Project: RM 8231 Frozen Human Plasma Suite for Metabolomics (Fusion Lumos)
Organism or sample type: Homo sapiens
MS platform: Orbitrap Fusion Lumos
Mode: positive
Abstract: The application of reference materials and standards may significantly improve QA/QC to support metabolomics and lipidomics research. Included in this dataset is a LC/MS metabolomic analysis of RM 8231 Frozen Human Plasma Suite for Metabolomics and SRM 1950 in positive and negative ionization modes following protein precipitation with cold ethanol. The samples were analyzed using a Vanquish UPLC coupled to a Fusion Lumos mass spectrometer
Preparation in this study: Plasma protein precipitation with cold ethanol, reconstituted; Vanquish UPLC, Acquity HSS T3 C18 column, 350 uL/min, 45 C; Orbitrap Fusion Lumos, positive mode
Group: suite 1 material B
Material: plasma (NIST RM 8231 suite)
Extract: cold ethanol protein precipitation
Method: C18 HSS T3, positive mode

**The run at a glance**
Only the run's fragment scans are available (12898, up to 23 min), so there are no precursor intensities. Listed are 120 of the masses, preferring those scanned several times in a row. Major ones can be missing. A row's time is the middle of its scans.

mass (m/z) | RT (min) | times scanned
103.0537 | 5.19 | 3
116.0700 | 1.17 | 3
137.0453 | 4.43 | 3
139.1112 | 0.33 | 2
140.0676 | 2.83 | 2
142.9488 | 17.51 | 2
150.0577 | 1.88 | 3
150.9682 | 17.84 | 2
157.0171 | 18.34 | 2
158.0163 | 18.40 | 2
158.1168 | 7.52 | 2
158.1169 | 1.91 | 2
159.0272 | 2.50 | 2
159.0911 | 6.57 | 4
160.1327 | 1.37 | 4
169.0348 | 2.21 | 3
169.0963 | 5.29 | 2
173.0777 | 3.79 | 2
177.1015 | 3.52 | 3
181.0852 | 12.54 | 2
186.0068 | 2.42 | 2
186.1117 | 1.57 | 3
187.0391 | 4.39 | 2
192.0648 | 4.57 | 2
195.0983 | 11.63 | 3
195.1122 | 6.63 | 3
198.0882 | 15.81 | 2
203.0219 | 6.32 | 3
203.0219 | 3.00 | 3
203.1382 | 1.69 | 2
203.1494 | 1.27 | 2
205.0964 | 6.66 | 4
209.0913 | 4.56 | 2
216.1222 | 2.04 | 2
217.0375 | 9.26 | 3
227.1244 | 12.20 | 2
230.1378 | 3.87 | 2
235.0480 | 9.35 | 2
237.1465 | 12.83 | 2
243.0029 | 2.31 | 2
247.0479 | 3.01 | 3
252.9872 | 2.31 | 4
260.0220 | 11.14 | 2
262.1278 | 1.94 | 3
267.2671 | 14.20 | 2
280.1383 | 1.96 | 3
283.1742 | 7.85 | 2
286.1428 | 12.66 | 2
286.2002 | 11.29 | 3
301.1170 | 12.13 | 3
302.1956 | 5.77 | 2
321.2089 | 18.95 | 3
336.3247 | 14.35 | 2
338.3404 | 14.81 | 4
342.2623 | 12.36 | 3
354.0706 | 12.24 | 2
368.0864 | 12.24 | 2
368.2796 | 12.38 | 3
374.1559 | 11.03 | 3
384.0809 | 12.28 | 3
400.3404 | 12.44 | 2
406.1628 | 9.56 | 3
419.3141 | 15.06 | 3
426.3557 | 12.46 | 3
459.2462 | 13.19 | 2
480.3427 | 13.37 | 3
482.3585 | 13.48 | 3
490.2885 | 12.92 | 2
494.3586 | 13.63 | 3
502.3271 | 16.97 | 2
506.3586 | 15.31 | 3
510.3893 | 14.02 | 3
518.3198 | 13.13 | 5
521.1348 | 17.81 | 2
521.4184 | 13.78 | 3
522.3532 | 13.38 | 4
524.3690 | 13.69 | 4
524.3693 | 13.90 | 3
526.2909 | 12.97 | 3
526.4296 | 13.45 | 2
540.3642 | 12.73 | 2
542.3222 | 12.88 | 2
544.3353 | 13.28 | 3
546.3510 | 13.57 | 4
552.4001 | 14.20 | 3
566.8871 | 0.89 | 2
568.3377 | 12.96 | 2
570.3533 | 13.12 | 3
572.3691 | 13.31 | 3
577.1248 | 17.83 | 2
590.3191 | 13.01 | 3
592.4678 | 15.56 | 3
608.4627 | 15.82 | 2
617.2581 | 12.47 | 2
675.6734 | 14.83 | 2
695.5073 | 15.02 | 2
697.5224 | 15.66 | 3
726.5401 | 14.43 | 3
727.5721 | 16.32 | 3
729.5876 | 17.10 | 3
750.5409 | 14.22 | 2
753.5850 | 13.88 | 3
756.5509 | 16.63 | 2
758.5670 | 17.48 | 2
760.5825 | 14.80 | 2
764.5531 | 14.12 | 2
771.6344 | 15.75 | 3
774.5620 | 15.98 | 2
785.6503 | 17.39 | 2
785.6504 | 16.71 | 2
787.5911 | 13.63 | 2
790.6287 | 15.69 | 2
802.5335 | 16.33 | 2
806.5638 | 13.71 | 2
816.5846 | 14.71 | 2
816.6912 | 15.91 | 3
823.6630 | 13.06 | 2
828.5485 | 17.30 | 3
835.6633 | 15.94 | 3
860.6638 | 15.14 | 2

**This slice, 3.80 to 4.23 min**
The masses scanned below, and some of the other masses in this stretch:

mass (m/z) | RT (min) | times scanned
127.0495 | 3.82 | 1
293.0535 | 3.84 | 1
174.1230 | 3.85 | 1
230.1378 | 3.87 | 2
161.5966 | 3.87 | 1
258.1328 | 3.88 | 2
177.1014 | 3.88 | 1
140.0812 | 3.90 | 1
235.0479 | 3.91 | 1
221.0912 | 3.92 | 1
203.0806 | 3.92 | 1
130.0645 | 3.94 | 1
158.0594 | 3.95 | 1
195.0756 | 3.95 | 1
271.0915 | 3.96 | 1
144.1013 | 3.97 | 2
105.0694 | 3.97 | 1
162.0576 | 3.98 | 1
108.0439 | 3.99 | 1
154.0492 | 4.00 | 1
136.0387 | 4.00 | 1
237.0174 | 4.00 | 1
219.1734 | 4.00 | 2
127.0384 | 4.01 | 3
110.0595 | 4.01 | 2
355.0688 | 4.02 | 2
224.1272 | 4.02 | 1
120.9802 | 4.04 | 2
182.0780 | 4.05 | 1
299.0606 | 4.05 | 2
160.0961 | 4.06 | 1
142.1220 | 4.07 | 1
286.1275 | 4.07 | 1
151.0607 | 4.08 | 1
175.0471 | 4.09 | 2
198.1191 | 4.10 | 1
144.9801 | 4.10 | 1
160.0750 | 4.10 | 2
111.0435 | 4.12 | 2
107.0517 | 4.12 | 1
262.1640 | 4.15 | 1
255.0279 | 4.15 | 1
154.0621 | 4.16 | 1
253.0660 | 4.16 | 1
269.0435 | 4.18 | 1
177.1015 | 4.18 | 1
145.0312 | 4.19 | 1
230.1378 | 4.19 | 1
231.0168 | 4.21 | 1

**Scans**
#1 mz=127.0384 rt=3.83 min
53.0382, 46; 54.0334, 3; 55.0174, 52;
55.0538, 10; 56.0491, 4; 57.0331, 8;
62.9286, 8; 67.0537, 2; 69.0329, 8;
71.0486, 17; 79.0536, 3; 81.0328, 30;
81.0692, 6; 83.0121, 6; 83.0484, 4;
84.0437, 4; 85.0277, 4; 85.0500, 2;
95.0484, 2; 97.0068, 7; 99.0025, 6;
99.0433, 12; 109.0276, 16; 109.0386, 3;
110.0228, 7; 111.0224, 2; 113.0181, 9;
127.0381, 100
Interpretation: Ion formula C6H7O3+; adduct and structure open.
Annotated peaks:
- 127.0381 precursor
- 109.0276 C6H5O2+ (loss of H2O)
- 99.0433 C5H7O2+ (loss of CO)
- 85.0277 C4H5O2+ (loss of C2H2O)
- 83.0484 C5H7O+ (loss of CO2)
- 83.0121 C4H3O2+ (loss of C2H4O)
- 81.0328 C5H5O+ (loss of CH2O2)
- 71.0486 C4H7O+ (loss of C2O2)
- 69.0329 C4H5O+ (loss of C2H2O2)
- 57.0331 C3H5O+ (loss of C3H2O2)
- 55.0538 C4H7+ (loss of C2O3)
- 55.0174 C3H3O+ (loss of C3H4O2)
- 53.0382 C4H5+ (loss of C2H2O3)

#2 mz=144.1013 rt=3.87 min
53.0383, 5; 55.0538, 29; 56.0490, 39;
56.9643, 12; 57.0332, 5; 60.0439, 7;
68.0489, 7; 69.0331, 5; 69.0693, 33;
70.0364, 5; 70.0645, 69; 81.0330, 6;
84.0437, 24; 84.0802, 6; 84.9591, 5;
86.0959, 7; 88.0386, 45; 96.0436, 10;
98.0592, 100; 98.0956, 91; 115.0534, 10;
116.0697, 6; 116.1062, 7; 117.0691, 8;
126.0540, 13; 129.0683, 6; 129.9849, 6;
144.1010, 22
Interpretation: Ion formula C7H14NO2+; adduct and structure open.
Annotated peaks:
- 144.1010 precursor
- 116.1062 C6H14NO+ (loss of CO)
- 116.0697 C5H10NO2+ (loss of C2H4)
- 98.0956 C6H12N+ (loss of CH2O2)
- 98.0592 C5H8NO+ (loss of C2H6O)
- 96.0436 C5H6NO+
- 88.0386 C3H6NO2+ (loss of C4H8)
- 86.0959 C5H12N+ (loss of C2H2O2)
- 84.0802 C5H10N+ (loss of C2H4O2)
- 84.0437 C4H6NO+ (loss of C3H8O)
- 81.0330 C5H5O+
- 70.0645 C4H8N+ (loss of C3H6O2)
- 69.0693 C5H9+ (loss of C2H5NO2)
- 69.0331 C4H5O+ (loss of C3H9NO)
- 68.0489 C4H6N+ (loss of C3H8O2)
- 60.0439 C2H6NO+ (loss of C5H8O)
- 57.0332 C3H5O+ (loss of C4H9NO)
- 56.0490 C3H6N+ (loss of C4H8O2)
- 55.0538 C4H7+ (loss of C3H7NO2)
- 53.0383 C4H5+ (loss of C3H9NO2)

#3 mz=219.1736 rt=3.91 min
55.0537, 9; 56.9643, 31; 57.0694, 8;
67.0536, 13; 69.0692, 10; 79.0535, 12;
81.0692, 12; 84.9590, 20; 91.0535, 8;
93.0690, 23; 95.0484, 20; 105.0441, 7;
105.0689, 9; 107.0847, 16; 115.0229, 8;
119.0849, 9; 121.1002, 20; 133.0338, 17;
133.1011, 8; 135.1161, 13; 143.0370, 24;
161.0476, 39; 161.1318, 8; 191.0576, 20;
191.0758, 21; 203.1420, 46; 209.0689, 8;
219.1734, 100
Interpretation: Ion formula C15H23O+; adduct and structure open.
Annotated peaks:
- 219.1734 precursor
- 203.1420 C14H19O+ (loss of CH4)
- 161.1318 C12H17+ (loss of C3H6O)
- 135.1161 C10H15+ (loss of C5H8O)
- 133.1011 C10H13+ (loss of C5H10O)
- 121.1002 C9H13+ (loss of C6H10O)
- 119.0849 C9H11+ (loss of C6H12O)
- 107.0847 C8H11+ (loss of C7H12O)
- 105.0689 C8H9+ (loss of C7H14O)
- 95.0484 C6H7O+ (loss of C9H16)
- 93.0690 C7H9+ (loss of C8H14O)
- 91.0535 C7H7+ (loss of C8H16O)
- 81.0692 C6H9+ (loss of C9H14O)
- 79.0535 C6H7+ (loss of C9H16O)
- 69.0692 C5H9+ (loss of C10H14O)
- 67.0536 C5H7+ (loss of C10H16O)
- 57.0694 C4H9+ (loss of C11H14O)
- 55.0537 C4H7+ (loss of C11H16O)
Chance of each structure for C15H22O [M+H]+:
- 0.07 beta-Sinensal, C=CC(=C)CCC=C(C)CCC=C(C)C=O
- 0.03 Muurolladie-3-One, CC1=CC2C(CC1=O)C(C)=CCC2C(C)C
- 0.90 something else

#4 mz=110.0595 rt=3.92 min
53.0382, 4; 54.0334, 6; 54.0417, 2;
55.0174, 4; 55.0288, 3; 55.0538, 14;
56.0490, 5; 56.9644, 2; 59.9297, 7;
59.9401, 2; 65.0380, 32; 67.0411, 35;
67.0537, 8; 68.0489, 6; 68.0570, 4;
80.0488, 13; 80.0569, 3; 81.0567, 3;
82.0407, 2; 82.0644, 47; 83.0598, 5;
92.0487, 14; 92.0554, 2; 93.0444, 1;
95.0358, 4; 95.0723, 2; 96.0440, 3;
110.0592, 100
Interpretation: Ion formula C6H8NO+; adduct and structure open.
Annotated peaks:
- 110.0592 precursor
- 96.0440 C5H6NO+ (loss of CH2)
- 92.0487 C6H6N+ (loss of H2O)
- 82.0644 C5H8N+ (loss of CO)
- 80.0488 C5H6N+ (loss of CH2O)
- 68.0489 C4H6N+ (loss of C2H2O)
- 67.0537 C5H7+ (loss of HNCO)
- 65.0380 C5H5+ (loss of CH3NO)
- 56.0490 C3H6N+ (loss of C3H2O)
- 55.0538 C4H7+ (loss of C2HNO)
- 55.0174 C3H3O+ (loss of C3H5N)
- 54.0334 C3H4N+ (loss of C3H4O)
- 53.0382 C4H5+ (loss of C2H3NO)

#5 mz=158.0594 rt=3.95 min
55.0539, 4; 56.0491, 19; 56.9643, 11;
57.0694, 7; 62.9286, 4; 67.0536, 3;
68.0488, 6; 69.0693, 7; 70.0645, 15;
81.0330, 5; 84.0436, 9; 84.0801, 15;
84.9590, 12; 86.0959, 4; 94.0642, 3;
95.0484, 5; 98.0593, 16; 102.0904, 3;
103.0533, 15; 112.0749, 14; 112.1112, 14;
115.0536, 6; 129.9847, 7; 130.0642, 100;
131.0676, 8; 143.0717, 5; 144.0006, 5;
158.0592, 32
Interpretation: Tentative composition C10H8NO+. May be an in-source fragment.

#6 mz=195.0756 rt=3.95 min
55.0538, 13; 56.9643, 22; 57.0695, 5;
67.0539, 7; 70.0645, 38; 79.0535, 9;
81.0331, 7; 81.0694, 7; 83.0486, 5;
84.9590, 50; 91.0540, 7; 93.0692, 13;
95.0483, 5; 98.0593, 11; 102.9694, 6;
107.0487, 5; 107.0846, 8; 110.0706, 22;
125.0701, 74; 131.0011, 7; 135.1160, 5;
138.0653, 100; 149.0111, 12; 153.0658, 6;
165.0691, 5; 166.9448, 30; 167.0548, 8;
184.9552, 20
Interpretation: Tentative composition C9H11N2O3+.

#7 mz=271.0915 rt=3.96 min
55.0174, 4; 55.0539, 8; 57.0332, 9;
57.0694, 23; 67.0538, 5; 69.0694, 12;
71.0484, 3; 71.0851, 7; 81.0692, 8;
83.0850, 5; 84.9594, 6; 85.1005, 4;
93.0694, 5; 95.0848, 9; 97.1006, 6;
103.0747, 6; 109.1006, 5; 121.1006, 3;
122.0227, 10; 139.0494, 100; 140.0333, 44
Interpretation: Likely formula C11H14N2O6 ([M+H]+, ion C11H15N2O6+).
Annotated peaks:
- 140.0333 C6H6NO3+ (loss of C5H9NO3)
- 139.0494 C6H7N2O2+ (loss of C5H8O4)
- 122.0227 C6H4NO2+ (loss of C5H11NO4)
- 109.1006 C8H13+ (loss of C3H2N2O6)
- 103.0747 C5H11O2+ (loss of C6H4N2O4)
- 97.1006 C7H13+ (loss of C4H2N2O6)
- 95.0848 C7H11+ (loss of C4H4N2O6)
- 93.0694 C7H9+ (loss of C4H6N2O6)
- 83.0850 C6H11+ (loss of C5H4N2O6)
- 81.0692 C6H9+ (loss of C5H6N2O6)
- 71.0851 C5H11+
- 69.0694 C5H9+
- 67.0538 C5H7+
- 57.0694 C4H9+
- 57.0332 C3H5O+
- 55.0539 C4H7+
Chance of each structure for C11H14N2O6 [M+H]+:
- 0.09 NC(=O)c1cccn(C2OC(CO)C(O)C2O)c1=O
- 0.08 1 Beta-ribofuranosylpyridin-4-one 3-carboxamide, NC(=O)c1cn(C2OC(CO)C(O)C2O)ccc1=O
- 0.83 something else

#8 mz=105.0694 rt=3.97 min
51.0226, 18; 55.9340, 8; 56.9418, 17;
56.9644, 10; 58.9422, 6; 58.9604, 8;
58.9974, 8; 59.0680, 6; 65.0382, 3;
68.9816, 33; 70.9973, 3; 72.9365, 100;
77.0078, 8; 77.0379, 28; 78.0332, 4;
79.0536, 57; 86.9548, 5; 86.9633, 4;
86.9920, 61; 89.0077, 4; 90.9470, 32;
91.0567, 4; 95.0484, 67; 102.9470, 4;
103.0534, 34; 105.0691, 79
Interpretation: Tentative composition C8H9+.

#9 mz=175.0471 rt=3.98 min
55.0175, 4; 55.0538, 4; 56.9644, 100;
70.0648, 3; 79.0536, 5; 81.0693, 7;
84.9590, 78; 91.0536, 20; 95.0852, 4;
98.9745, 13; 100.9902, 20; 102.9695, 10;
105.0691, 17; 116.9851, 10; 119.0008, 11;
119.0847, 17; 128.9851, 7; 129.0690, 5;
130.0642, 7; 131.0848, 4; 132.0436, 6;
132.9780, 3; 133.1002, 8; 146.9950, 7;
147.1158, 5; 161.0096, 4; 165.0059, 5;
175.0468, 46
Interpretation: Ion formula C7H8N2NaO2+; adduct and structure open. Another ion of the same compound would help confirm this. Much of the strong signal is not assigned to this ion.

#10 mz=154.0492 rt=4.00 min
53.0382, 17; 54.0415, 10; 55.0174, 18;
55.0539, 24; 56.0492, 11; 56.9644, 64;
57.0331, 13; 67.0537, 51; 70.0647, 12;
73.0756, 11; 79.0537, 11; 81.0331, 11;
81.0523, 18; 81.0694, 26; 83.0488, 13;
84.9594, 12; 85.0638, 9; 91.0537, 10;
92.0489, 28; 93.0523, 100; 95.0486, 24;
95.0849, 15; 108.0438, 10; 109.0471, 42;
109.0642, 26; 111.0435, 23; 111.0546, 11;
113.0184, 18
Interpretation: Tentative composition C7H8NO3+. Much of the strong signal is not assigned to this ion.

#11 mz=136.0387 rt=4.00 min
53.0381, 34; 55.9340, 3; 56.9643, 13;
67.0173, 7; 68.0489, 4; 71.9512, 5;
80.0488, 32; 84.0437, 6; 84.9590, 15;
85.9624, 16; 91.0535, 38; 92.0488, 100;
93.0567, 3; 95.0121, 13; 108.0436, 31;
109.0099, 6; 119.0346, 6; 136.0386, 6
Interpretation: Ion formula C7H6NO2+; adduct and structure open.
Annotated peaks:
- 136.0386 precursor
- 108.0436 C6H6NO+ (loss of CO)
- 95.0121 C5H3O2+ (loss of C2H3N)
- 92.0488 C6H6N+ (loss of CO2)
- 80.0488 C5H6N+ (loss of C2O2)
- 67.0173 C4H3O+ (loss of C3H3NO)
- 53.0381 C4H5+ (loss of C3HNO2)
Chance of each structure for C7H7NO3 [M+H-H2O]+:
- 0.10 1-methyl-4-oxopyridine-3-carboxylic acid, Cn1ccc(=O)c(C(=O)O)c1
- 0.90 something else

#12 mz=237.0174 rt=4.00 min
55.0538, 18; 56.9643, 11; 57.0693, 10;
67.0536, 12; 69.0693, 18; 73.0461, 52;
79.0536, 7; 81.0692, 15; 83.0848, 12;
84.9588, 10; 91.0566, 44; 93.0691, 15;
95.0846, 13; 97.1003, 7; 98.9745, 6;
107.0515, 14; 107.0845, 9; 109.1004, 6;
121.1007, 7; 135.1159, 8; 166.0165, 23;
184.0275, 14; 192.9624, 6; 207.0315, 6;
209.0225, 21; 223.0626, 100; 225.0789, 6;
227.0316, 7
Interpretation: Losses from the precursor: CO to 209.0225. Small ions: 69.0693 C5H9+, 67.0536 C5H7+, 57.0693 C4H9+, 55.0538 C4H7+. No formula scored well. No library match.

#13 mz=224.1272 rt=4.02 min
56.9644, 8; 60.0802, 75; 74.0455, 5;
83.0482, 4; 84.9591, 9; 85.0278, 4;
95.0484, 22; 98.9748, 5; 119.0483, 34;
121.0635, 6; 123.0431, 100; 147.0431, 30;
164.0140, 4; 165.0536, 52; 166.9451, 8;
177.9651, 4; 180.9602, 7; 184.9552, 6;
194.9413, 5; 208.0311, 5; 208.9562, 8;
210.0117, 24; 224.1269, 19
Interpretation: Likely tyrosine betaine, C[N+](C)(C)C(Cc1ccc(O)cc1)C(=O)O (C12H18NO3, [M]+). Class: Carboxylic acids and derivatives.
Annotated peaks:
- 224.1269 precursor
- 165.0536 C9H9O3+ (piece *C(Cc1ccc(O)cc1)C(=O)O)
- 147.0431 C9H7O2+
- 123.0431 C7H7O2+ (loss of C5H11NO)
- 121.0635 C8H9O+ (loss of C4H9NO2)
- 119.0483 C8H7O+ (loss of C4H11NO2)
- 95.0484 C6H7O+ (piece *c1ccc(O)cc1)
- 85.0278 C4H5O2+ (loss of C8H13NO)
- 83.0482 C5H7O+ (loss of C7H11NO2)
- 60.0802 C3H10N+ protonated trimethylamine
Chance of each structure for C12H18NO3 [M]+:
- 0.73 tyrosine betaine, C[N+](C)(C)C(Cc1ccc(O)cc1)C(=O)O
- 0.27 something else

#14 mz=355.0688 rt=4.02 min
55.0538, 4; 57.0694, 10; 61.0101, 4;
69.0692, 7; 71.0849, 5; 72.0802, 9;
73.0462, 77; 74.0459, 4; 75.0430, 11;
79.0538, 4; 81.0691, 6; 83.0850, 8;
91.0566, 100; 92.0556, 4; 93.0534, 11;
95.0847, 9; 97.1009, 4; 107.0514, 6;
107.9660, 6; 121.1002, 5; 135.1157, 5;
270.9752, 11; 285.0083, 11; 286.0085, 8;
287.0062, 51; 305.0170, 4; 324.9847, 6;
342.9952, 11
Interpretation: Losses from the precursor: C5H8 to 287.0062. Small ions: 121.1002 C9H13+, 95.0847 C7H11+, 93.0534 C3H9O3+, 83.0850 C6H11+, 81.0691 C6H9+, 75.0430 C3H7O2+, 72.0802 C4H10N+, 69.0692 C5H9+, 57.0694 C4H9+. No formula scored well. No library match.

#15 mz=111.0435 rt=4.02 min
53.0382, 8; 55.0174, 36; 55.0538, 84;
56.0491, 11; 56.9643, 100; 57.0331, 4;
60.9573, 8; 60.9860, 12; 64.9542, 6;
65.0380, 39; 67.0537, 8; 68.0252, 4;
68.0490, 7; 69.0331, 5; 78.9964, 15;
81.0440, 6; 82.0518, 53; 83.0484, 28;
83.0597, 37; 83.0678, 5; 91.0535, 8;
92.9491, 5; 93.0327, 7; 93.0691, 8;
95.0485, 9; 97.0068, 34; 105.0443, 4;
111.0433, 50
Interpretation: Likely formula C6H6O2 ([M+H]+, ion C6H7O2+).

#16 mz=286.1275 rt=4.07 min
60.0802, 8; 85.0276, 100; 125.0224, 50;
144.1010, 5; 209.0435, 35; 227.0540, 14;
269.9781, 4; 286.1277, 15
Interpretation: Ion formula C13H20NO6+; adduct and structure open.
Annotated peaks:
- 286.1277 precursor
- 227.0540 C10H11O6+ (loss of C3H9N)
- 209.0435 C10H9O5+
- 144.1010 C7H14NO2+ (loss of C6H6O4)
- 125.0224 C6H5O3+ (loss of C7H15NO3)
- 85.0276 C4H5O2+
- 60.0802 C3H10N+

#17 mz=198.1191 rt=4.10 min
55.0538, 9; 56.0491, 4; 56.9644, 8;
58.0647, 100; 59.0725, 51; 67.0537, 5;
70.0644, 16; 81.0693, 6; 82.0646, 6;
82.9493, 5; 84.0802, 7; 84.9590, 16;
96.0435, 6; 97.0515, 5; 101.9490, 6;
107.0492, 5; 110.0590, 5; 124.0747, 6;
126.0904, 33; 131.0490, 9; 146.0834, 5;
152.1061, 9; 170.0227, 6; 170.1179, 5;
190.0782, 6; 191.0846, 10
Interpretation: Small ions: 84.0802 C5H10N+, 70.0644 C4H8N+, 58.0647 C3H8N+, 55.0538 C4H7+. Often a marker: 70.0644 (proline immonium); isomers are possible. No formula scored well. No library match.

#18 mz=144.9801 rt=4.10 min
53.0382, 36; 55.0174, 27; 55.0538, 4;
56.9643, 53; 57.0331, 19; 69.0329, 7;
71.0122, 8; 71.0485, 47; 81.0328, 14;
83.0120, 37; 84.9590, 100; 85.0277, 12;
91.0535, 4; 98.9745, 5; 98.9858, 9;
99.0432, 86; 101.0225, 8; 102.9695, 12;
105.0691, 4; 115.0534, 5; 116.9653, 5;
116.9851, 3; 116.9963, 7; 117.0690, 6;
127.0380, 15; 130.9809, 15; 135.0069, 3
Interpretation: Losses from the precursor: C2H2O to 102.9695, C2H4O2 to 84.9590. Small ions: 83.0120 C4H3O2+. No formula scored well. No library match.

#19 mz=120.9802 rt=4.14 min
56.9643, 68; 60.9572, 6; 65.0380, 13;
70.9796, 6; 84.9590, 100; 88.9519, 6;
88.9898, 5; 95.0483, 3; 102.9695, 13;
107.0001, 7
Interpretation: Probably not a sample metabolite as such: calcium adduct ion, CaCH5O4+.

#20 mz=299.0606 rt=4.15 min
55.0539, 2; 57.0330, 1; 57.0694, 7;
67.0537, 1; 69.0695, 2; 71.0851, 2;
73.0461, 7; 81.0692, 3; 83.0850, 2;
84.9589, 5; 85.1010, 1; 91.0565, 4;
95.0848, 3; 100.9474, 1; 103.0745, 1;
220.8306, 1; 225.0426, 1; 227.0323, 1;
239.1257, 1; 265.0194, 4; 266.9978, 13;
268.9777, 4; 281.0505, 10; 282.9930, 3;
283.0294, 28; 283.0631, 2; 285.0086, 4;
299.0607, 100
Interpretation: Small ions: 95.0848 C7H11+, 83.0850 C6H11+, 81.0692 C6H9+, 71.0851 C5H11+, 69.0695 C5H9+, 57.0694 C4H9+, 55.0539 C4H7+. No formula scored well. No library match.

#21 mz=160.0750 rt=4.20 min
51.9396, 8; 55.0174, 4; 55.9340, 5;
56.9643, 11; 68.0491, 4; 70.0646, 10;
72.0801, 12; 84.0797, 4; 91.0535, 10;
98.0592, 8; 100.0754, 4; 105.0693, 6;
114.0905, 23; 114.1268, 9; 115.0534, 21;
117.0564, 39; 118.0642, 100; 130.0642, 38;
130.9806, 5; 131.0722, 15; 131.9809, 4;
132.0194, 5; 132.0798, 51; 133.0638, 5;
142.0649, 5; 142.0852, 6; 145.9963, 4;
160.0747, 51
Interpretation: Likely Indole-3-acetaldehyde, O=CCc1c[nH]c2ccccc12 or a close isomer (C10H9NO, [M+H]+). Class: Indoles and derivatives.
Annotated peaks:
- 160.0747 precursor
- 142.0649 C10H8N+ (loss of H2O)
- 133.0638 C9H9O+ (loss of HCN)
- 132.0798 C9H10N+ (loss of CO)
- 131.0722 C9H9N+•
- 130.0642 C9H8N+ (loss of CH2O)
- 118.0642 C8H8N+ (loss of C2H2O)
- 117.0564 C8H7N+•
- 115.0534 C9H7+ (loss of CH3NO)
- 105.0693 C8H9+ (loss of C2HNO)
- 91.0535 C7H7+ (loss of C3H3NO)
Chance of each structure for C10H9NO [M+H]+:
- 0.39 Indole-3-acetaldehyde, O=CCc1c[nH]c2ccccc12
- 0.61 something else

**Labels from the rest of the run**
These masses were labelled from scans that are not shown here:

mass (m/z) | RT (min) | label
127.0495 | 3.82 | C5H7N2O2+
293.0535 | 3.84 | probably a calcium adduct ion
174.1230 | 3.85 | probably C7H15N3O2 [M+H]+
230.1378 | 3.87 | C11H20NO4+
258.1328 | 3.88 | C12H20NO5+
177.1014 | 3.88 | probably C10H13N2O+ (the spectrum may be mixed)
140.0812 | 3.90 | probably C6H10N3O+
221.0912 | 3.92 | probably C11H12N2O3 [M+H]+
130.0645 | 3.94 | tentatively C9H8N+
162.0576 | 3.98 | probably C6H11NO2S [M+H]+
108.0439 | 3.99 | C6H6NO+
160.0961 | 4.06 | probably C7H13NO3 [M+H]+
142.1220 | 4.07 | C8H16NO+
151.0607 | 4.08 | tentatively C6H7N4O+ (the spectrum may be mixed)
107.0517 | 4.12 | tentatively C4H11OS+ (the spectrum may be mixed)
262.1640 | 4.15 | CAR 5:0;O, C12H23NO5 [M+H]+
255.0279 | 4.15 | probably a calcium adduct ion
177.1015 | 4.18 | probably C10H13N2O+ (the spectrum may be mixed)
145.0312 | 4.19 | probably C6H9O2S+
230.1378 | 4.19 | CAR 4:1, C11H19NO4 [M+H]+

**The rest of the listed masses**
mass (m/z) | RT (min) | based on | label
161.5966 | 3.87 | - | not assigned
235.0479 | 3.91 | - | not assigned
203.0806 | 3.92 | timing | probably [M+H-H2O]+ of the molecule that gives 221.0912 (C11H12N2O3)
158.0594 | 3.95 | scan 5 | tentatively C10H8NO+
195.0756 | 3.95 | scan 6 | tentatively C9H11N2O3+
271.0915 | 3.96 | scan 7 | probably C11H14N2O6 [M+H]+
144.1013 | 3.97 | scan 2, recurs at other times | C7H14NO2+ (perhaps background, or a peak's tail)
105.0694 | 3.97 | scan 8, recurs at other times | tentatively C8H9+ (perhaps background, or a peak's tail)
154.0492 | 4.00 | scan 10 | tentatively C7H8NO3+ (the spectrum may be mixed)
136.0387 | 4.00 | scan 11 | C7H6NO2+
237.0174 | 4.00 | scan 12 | not assigned
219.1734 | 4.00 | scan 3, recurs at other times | C15H23O+ (perhaps background, or a peak's tail)
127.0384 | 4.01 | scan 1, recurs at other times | C6H7O3+ (perhaps background, or a peak's tail)
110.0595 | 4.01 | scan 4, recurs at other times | C6H8NO+ (perhaps background, or a peak's tail)
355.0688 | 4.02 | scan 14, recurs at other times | not assigned (perhaps background, or a peak's tail)
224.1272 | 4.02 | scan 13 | likely tyrosine betaine, C12H18NO3 [M]+
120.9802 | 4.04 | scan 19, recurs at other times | probably a calcium adduct ion (perhaps background, or a peak's tail)
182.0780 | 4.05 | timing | probably [M+Na]+ of the molecule that gives 160.0961 (C7H13NO3)
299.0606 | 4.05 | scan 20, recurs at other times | not assigned (perhaps background, or a peak's tail)
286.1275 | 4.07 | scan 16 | C13H20NO6+
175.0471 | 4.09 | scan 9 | probably C7H8N2NaO2+ (the spectrum may be mixed)
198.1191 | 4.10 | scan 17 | not assigned
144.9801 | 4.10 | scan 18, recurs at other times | not assigned (perhaps background, or a peak's tail)
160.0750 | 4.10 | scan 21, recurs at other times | likely Indole-3-acetaldehyde or an isomer, C10H9NO [M+H]+ (perhaps background, or a peak's tail)
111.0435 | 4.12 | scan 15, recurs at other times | probably C6H6O2 [M+H]+ (perhaps background, or a peak's tail)
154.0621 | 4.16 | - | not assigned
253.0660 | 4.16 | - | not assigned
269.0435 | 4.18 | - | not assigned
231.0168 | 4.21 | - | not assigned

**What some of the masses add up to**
- At 3.92 min, 2 masses probably come from one molecule, C11H12N2O3: 221.0912 [M+H]+ and 203.0806 [M+H-H2O]+.
- At 4.06 min, 2 masses probably come from one molecule, C7H13NO3: 160.0961 [M+H]+ and 182.0780 [M+Na]+.